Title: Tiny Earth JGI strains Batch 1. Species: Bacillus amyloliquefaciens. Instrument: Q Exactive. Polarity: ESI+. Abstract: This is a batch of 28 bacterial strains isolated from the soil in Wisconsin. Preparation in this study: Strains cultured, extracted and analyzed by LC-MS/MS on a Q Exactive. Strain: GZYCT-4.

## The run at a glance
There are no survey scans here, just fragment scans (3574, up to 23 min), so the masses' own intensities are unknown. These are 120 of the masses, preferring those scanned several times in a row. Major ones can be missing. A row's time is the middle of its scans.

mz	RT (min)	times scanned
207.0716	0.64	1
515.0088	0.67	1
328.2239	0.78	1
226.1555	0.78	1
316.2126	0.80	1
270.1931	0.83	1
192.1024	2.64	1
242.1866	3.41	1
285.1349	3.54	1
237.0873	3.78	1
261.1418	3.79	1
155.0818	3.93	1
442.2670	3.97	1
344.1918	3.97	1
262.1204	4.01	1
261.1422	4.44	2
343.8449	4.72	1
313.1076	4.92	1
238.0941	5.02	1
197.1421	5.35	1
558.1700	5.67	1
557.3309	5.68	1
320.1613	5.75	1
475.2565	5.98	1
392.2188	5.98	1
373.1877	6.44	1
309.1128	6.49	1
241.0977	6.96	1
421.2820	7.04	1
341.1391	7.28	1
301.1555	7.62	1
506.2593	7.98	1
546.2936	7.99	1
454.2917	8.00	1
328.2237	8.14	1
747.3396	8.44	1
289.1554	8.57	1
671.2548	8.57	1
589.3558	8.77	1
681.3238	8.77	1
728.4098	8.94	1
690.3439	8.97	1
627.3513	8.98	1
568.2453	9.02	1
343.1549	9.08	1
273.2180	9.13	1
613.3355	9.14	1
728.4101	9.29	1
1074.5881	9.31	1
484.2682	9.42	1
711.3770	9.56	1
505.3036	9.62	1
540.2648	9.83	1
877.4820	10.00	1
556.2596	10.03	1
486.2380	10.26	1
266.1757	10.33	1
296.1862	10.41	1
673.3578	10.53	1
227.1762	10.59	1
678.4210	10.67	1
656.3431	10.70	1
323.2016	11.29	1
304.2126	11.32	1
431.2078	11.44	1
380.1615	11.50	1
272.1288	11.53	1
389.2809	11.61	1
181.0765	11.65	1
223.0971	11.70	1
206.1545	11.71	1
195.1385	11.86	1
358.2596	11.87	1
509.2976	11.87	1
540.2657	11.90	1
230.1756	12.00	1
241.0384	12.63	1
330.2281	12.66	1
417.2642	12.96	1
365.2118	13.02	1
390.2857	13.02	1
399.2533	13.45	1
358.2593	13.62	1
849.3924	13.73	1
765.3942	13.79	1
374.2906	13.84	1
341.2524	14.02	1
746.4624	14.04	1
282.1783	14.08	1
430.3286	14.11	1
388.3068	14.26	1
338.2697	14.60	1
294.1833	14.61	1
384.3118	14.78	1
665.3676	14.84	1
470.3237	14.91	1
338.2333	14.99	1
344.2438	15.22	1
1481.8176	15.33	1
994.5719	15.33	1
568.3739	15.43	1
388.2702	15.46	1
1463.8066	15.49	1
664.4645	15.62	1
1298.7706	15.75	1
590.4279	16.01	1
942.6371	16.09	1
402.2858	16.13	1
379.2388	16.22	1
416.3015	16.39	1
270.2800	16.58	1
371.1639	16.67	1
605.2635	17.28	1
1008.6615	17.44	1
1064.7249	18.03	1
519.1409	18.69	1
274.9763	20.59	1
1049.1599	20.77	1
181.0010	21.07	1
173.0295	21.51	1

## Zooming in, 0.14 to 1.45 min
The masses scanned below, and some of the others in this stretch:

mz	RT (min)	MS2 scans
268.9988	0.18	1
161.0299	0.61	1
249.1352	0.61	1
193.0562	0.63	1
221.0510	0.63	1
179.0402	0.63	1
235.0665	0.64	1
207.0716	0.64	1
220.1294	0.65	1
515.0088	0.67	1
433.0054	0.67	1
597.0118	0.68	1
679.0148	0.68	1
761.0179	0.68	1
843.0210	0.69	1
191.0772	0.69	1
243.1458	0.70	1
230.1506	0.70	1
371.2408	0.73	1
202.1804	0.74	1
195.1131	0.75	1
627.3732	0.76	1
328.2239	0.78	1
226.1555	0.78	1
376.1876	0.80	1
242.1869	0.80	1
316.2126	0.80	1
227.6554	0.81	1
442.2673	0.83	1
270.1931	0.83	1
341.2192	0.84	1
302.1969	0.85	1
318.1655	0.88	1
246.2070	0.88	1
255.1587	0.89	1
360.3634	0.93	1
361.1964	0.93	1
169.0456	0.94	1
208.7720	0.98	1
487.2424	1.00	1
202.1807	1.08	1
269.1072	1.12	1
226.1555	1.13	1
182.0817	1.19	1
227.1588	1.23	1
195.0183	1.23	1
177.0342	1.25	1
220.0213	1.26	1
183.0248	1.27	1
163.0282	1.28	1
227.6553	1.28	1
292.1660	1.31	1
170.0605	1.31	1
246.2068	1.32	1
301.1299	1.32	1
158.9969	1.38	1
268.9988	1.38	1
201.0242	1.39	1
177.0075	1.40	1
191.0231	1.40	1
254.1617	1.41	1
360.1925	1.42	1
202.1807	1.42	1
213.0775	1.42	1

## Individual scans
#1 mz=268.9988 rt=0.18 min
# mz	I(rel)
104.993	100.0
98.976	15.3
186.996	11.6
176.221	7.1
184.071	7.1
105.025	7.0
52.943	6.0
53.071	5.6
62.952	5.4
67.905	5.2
Reads as salt cluster ion (C6H9O6Na4+). Estimated probability 0.97.

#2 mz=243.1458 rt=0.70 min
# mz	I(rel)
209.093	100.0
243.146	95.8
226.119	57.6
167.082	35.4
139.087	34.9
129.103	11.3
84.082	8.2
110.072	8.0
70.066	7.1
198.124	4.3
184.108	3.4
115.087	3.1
Composition C10H19N4O3+; not identified further. Estimated probability 0.99. Class: Carboxylic acids and derivatives.
Candidates for C10H18N4O3 [M+H]+, with the chance of each: 2-amino-N-(2-oxoazepan-3-yl)butanediamide, NC(=O)CC(N)C(=O)NC1CCCCNC1=O 29%; 2-[5-(4-aminobutyl)-3,6-dioxopiperazin-2-yl]acetamide, NCCCCC1NC(=O)C(CC(N)=O)NC1=O (in silico) 3%; none of these 68%
Peaks: 243.146 C10H19N4O3+ precursor; 226.119 C10H16N3O3+ (loss of NH3); 198.124 C9H16N3O2+ (loss of CH3NO); 167.082 C8H11N2O2+ (loss of C2H8N2O); 139.087 C7H11N2O+; 129.103 C6H13N2O+; 110.072 C5H8N3+; 84.082 C5H10N+; 70.066 C4H8N+

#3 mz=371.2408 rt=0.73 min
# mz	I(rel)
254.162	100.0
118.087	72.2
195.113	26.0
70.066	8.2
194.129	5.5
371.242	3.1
Low-mass fragments fit 118.087 C5H12NO2+.

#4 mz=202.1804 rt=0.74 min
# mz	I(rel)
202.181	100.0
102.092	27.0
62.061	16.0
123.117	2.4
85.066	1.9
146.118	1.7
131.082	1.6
Likely 4-Hydroxy-1-(2-hydroxyethyl)-2,2,6,6-tetramethylpiperidine, CC1(C)CC(O)CC(C)(C)N1CCO (C11H23NO2, [M+H]+). Estimated probability 0.78. Class: Piperidines.
Candidates for C11H23NO2 [M+H]+, with the chance of each: 4-Hydroxy-1-(2-hydroxyethyl)-2,2,6,6-tetramethylpiperidine, CC1(C)CC(O)CC(C)(C)N1CCO 78%; 1-(2-hydroxyethyl)-2,2,5,6-tetramethylpiperidin-4-ol, CC1C(O)CC(C)(C)N(CCO)C1C 4%; 1-(2-hydroxyethyl)-2,2,5,5-tetramethylpiperidin-4-ol, CC1(C)CN(CCO)C(C)(C)CC1O 4%; none of these 14%
Peaks: 202.181 C11H24NO2+ precursor; 146.118 C7H16NO2+ (loss of C4H8); 123.117 C9H15+; 102.092 C5H12NO+; 85.066 C5H9O+; 62.061 C2H8NO+

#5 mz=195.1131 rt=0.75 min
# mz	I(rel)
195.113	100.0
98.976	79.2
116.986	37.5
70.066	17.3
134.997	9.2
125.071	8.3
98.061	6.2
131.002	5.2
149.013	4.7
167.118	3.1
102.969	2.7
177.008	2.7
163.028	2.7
Tentative composition C10H15N2O2+. Possibly formed in the source.

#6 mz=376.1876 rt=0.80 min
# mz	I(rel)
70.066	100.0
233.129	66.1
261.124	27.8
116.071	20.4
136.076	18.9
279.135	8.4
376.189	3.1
[M+H]+ of C19H25N3O5; a weak lead is Pro-Tyr-Pro, O=C(NC(Cc1ccc(O)cc1)C(=O)N1CCCC1C(=O)O)C1CCCN1 or something close to it. Estimated probability 0.53.
Candidates for C19H25N3O5 [M+H]+, with the chance of each: Pro-Tyr-Pro, O=C(NC(Cc1ccc(O)cc1)C(=O)N1CCCC1C(=O)O)C1CCCN1 38%; none of these 62%
Peaks: 376.189 C19H26N3O5+ precursor; 279.135 C14H19N2O4+ (loss of C5H7NO); 261.124 C14H17N2O3+; 233.129 C13H17N2O2+; 136.076 C8H10NO+; 116.071 C5H10NO2+; 70.066 C4H8N+

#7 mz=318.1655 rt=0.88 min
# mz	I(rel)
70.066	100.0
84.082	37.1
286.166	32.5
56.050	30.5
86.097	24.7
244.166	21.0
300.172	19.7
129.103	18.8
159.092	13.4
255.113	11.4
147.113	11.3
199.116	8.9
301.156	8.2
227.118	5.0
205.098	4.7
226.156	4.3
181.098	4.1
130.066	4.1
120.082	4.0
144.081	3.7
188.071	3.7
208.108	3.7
Neutral losses: C2H2O3 to 244.166. Low-mass fragments fit 159.092 C10H11N2+, 147.113 C6H15N2O2+, 129.103 C6H13N2O+, 86.097 C5H12N+, 84.082 C5H10N+. Often a marker: 86.097 (leucine or isoleucine immonium), 84.082 (lysine or pipecolate immonium); isomers are possible.

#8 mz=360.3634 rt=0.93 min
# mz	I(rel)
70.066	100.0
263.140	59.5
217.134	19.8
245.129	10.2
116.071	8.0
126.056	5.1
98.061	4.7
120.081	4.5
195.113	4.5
Tentative composition C25H46N+. Estimated probability 0.54.
Peaks: 120.081 C8H10N+; 70.066 C4H8N+

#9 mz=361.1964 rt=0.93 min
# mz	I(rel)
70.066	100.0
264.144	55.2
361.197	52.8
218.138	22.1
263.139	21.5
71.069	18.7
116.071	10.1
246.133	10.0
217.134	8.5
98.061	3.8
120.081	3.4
Tentative composition C19H26N3O4+. What was isolated is the M+1 isotope of that ion. Estimated probability 0.55.

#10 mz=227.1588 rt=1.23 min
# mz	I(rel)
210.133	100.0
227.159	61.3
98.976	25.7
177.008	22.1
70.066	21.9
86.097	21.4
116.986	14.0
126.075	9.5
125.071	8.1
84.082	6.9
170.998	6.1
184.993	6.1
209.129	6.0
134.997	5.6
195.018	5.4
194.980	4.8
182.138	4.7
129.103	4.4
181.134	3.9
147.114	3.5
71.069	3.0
Composition C11H20N3O2+; not identified further. What was isolated is the M+1 isotope of that ion.

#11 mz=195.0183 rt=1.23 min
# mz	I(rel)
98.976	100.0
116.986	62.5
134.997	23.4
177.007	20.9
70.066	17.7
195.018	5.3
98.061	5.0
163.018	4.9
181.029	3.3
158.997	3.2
Reads as calcium adduct ion (CaC4H11O6+). Estimated probability 0.76.

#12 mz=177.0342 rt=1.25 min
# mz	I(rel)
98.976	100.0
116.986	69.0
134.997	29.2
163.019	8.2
Reads as calcium adduct ion (CaC7H9N2O+). Estimated probability 0.73.

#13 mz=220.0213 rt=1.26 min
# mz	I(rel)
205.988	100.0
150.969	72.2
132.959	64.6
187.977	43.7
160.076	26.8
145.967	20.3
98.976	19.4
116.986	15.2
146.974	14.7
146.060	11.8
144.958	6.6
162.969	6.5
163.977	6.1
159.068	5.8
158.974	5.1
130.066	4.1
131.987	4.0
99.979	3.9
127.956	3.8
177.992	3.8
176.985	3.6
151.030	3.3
Likely inorganic or metal-containing ion. Estimated probability 0.80.

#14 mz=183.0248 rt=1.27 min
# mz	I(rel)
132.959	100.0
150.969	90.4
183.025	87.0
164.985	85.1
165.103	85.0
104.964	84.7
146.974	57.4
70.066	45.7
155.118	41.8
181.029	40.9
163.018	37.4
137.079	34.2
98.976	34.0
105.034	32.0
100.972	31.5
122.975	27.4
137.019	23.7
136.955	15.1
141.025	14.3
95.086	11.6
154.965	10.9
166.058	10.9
Neutral losses: HF to 163.018, CH2O2 to 137.019.

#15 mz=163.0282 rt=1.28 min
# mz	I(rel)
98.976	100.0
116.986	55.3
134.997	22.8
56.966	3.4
Likely inorganic or metal-containing ion. Estimated probability 0.80.

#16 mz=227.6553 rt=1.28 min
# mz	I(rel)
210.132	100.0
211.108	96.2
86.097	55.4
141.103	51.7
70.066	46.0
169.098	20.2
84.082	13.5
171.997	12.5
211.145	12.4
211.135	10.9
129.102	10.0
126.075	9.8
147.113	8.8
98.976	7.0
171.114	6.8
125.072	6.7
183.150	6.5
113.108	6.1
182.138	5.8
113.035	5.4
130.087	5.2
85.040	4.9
No annotation.

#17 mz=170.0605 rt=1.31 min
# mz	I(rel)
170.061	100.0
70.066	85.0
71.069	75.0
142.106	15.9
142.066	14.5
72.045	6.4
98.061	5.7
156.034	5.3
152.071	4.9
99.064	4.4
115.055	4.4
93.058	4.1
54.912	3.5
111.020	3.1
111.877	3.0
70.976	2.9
Tentative composition C11H8NO+.

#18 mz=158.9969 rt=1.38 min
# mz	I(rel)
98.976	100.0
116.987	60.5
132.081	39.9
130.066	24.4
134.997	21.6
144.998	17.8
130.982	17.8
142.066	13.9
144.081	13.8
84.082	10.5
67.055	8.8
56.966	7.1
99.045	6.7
Likely inorganic or metal-containing ion. Estimated probability 0.80.

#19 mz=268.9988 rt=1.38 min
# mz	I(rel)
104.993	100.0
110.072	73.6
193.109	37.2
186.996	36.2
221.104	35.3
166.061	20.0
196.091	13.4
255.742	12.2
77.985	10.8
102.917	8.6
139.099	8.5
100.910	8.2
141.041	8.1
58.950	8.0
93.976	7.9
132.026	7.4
Reads as salt cluster ion (C6H9O6Na4+). This scan alone may not settle the call. Estimated probability 0.95.

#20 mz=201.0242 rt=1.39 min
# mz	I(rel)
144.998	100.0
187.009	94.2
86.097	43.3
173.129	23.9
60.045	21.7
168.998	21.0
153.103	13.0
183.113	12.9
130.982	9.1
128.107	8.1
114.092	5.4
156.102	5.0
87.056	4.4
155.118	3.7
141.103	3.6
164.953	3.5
Neutral losses: CH4O to 168.998.

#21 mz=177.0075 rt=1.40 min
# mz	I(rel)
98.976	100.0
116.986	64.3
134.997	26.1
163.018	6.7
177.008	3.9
Reads as calcium adduct ion (CaC4H9O5+). Estimated probability 0.91.

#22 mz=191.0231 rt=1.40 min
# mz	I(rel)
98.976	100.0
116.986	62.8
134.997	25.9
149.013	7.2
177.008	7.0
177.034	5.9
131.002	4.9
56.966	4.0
Reads as calcium adduct ion (CaC5H11O5+). Estimated probability 0.88.

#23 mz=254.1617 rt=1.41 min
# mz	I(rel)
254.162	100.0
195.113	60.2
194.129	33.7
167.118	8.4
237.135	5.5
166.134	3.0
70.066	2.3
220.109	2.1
[M+H]+ of C11H19N5O2; a weak lead is Verpacamide A, NC(N)=NCCCC1NC(=O)C2CCCN2C1=O or something close to it. Estimated probability 0.60. Class: Carboxylic acids and derivatives.
Peaks: 254.162 C11H20N5O2+ precursor; 237.135 C11H17N4O2+ (loss of NH3); 195.113 C10H15N2O2+ (loss of CH5N3); 194.129 C10H16N3O+ (loss of CH4N2O); 167.118 C9H15N2O+ (loss of C2H5N3O); 166.134 C9H16N3+ (loss of C2H4N2O2)

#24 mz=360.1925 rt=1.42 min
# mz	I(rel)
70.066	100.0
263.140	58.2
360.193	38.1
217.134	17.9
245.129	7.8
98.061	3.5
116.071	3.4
[M+H]+ of C19H25N3O4; a weak lead is Pro-Pro-Phe, O=C(O)C(Cc1ccccc1)NC(=O)C1CCCN1C(=O)C1CCCN1 or something close to it. Estimated probability 0.52. Class: Polypeptides.
Candidates for C19H25N3O4 [M+H]+, with the chance of each: Pro-Pro-Phe, O=C(O)C(Cc1ccccc1)NC(=O)C1CCCN1C(=O)C1CCCN1 35%; Pro-Phe-Pro, O=C(NC(Cc1ccccc1)C(=O)N1CCCC1C(=O)O)C1CCCN1 4%; none of these 61%
Peaks: 360.193 C19H26N3O4+ precursor; 263.140 C14H19N2O3+ (loss of C5H7NO); 245.129 C14H17N2O2+; 217.134 C13H17N2O+; 70.066 C4H8N+

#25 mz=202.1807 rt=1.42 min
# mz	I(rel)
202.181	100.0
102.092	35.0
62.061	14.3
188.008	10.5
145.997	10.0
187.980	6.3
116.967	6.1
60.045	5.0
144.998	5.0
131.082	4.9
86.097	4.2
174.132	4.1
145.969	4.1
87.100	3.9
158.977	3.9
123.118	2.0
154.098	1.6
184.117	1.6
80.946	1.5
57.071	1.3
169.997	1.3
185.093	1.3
[M+H]+ of C11H23NO2; a weak lead is 4-Hydroxy-1-(2-hydroxyethyl)-2,2,6,6-tetramethylpiperidine, CC1(C)CC(O)CC(C)(C)N1CCO or something close to it.

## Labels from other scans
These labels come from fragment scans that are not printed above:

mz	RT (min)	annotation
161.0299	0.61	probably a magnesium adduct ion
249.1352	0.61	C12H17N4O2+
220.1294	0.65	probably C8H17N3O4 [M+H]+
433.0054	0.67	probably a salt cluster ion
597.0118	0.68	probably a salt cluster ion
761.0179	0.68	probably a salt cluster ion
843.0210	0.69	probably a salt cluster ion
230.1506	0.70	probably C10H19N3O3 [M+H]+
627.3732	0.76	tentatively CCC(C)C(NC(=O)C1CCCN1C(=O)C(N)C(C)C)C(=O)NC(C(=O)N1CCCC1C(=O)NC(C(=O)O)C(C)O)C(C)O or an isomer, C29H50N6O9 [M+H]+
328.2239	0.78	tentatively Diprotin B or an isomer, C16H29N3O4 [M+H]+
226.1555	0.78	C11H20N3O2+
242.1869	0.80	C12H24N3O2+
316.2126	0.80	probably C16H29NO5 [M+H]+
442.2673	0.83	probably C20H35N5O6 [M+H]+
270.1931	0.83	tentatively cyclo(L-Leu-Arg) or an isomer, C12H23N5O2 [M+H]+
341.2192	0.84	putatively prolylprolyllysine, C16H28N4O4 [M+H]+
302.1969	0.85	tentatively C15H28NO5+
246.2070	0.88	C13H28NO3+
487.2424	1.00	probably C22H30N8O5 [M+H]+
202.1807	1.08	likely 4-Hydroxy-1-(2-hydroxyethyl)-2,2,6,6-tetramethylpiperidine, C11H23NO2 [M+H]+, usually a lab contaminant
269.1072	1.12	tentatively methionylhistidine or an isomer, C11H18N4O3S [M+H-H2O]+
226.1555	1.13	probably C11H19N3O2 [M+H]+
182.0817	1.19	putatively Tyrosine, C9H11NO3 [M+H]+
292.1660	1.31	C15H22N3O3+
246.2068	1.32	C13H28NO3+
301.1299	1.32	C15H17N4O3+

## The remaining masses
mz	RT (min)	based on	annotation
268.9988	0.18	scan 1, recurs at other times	probably a salt cluster ion (perhaps background, or a peak's tail)
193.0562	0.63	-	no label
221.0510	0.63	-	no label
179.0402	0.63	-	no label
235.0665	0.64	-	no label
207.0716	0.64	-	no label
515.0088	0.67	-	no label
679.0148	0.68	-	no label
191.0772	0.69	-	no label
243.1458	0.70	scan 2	C10H19N4O3+
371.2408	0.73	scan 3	no label
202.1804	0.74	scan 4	likely 4-Hydroxy-1-(2-hydroxyethyl)-2,2,6,6-tetramethylpiperidine, C11H23NO2 [M+H]+, usually a lab contaminant
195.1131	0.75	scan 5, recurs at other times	tentatively C10H15N2O2+ (perhaps background, or a peak's tail)
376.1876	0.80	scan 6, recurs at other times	tentatively Pro-Tyr-Pro or an isomer, C19H25N3O5 [M+H]+ (perhaps background, or a peak's tail)
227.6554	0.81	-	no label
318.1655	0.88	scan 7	no label
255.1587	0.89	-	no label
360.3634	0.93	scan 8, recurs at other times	tentatively C25H46N+ (perhaps background, or a peak's tail)
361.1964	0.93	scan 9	perhaps an isotope peak of C19H26N3O4+
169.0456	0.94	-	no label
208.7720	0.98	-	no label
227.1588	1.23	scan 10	perhaps an isotope peak of C11H20N3O2+
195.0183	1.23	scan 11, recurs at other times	probably a calcium adduct ion (perhaps background, or a peak's tail)
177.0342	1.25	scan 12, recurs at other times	probably a calcium adduct ion (perhaps background, or a peak's tail)
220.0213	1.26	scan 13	probably an inorganic or metal-containing ion
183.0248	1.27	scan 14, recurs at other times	no label (perhaps background, or a peak's tail)
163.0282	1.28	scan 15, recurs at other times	probably an inorganic or metal-containing ion (perhaps background, or a peak's tail)
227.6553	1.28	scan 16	no label
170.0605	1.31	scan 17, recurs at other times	tentatively C11H8NO+ (perhaps background, or a peak's tail)
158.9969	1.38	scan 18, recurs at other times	probably an inorganic or metal-containing ion (perhaps background, or a peak's tail)
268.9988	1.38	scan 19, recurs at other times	probably a salt cluster ion (perhaps background, or a peak's tail)
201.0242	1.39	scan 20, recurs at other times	no label (perhaps background, or a peak's tail)
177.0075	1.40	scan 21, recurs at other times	probably a calcium adduct ion (perhaps background, or a peak's tail)
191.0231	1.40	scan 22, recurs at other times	probably a calcium adduct ion (perhaps background, or a peak's tail)
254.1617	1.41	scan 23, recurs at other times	tentatively Verpacamide A or an isomer, C11H19N5O2 [M+H]+ (perhaps background, or a peak's tail)
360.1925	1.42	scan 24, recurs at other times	tentatively Pro-Pro-Phe or an isomer, C19H25N3O4 [M+H]+ (perhaps background, or a peak's tail)
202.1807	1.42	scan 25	tentatively 4-Hydroxy-1-(2-hydroxyethyl)-2,2,6,6-tetramethylpiperidine or an isomer, C11H23NO2 [M+H]+, usually a lab contaminant
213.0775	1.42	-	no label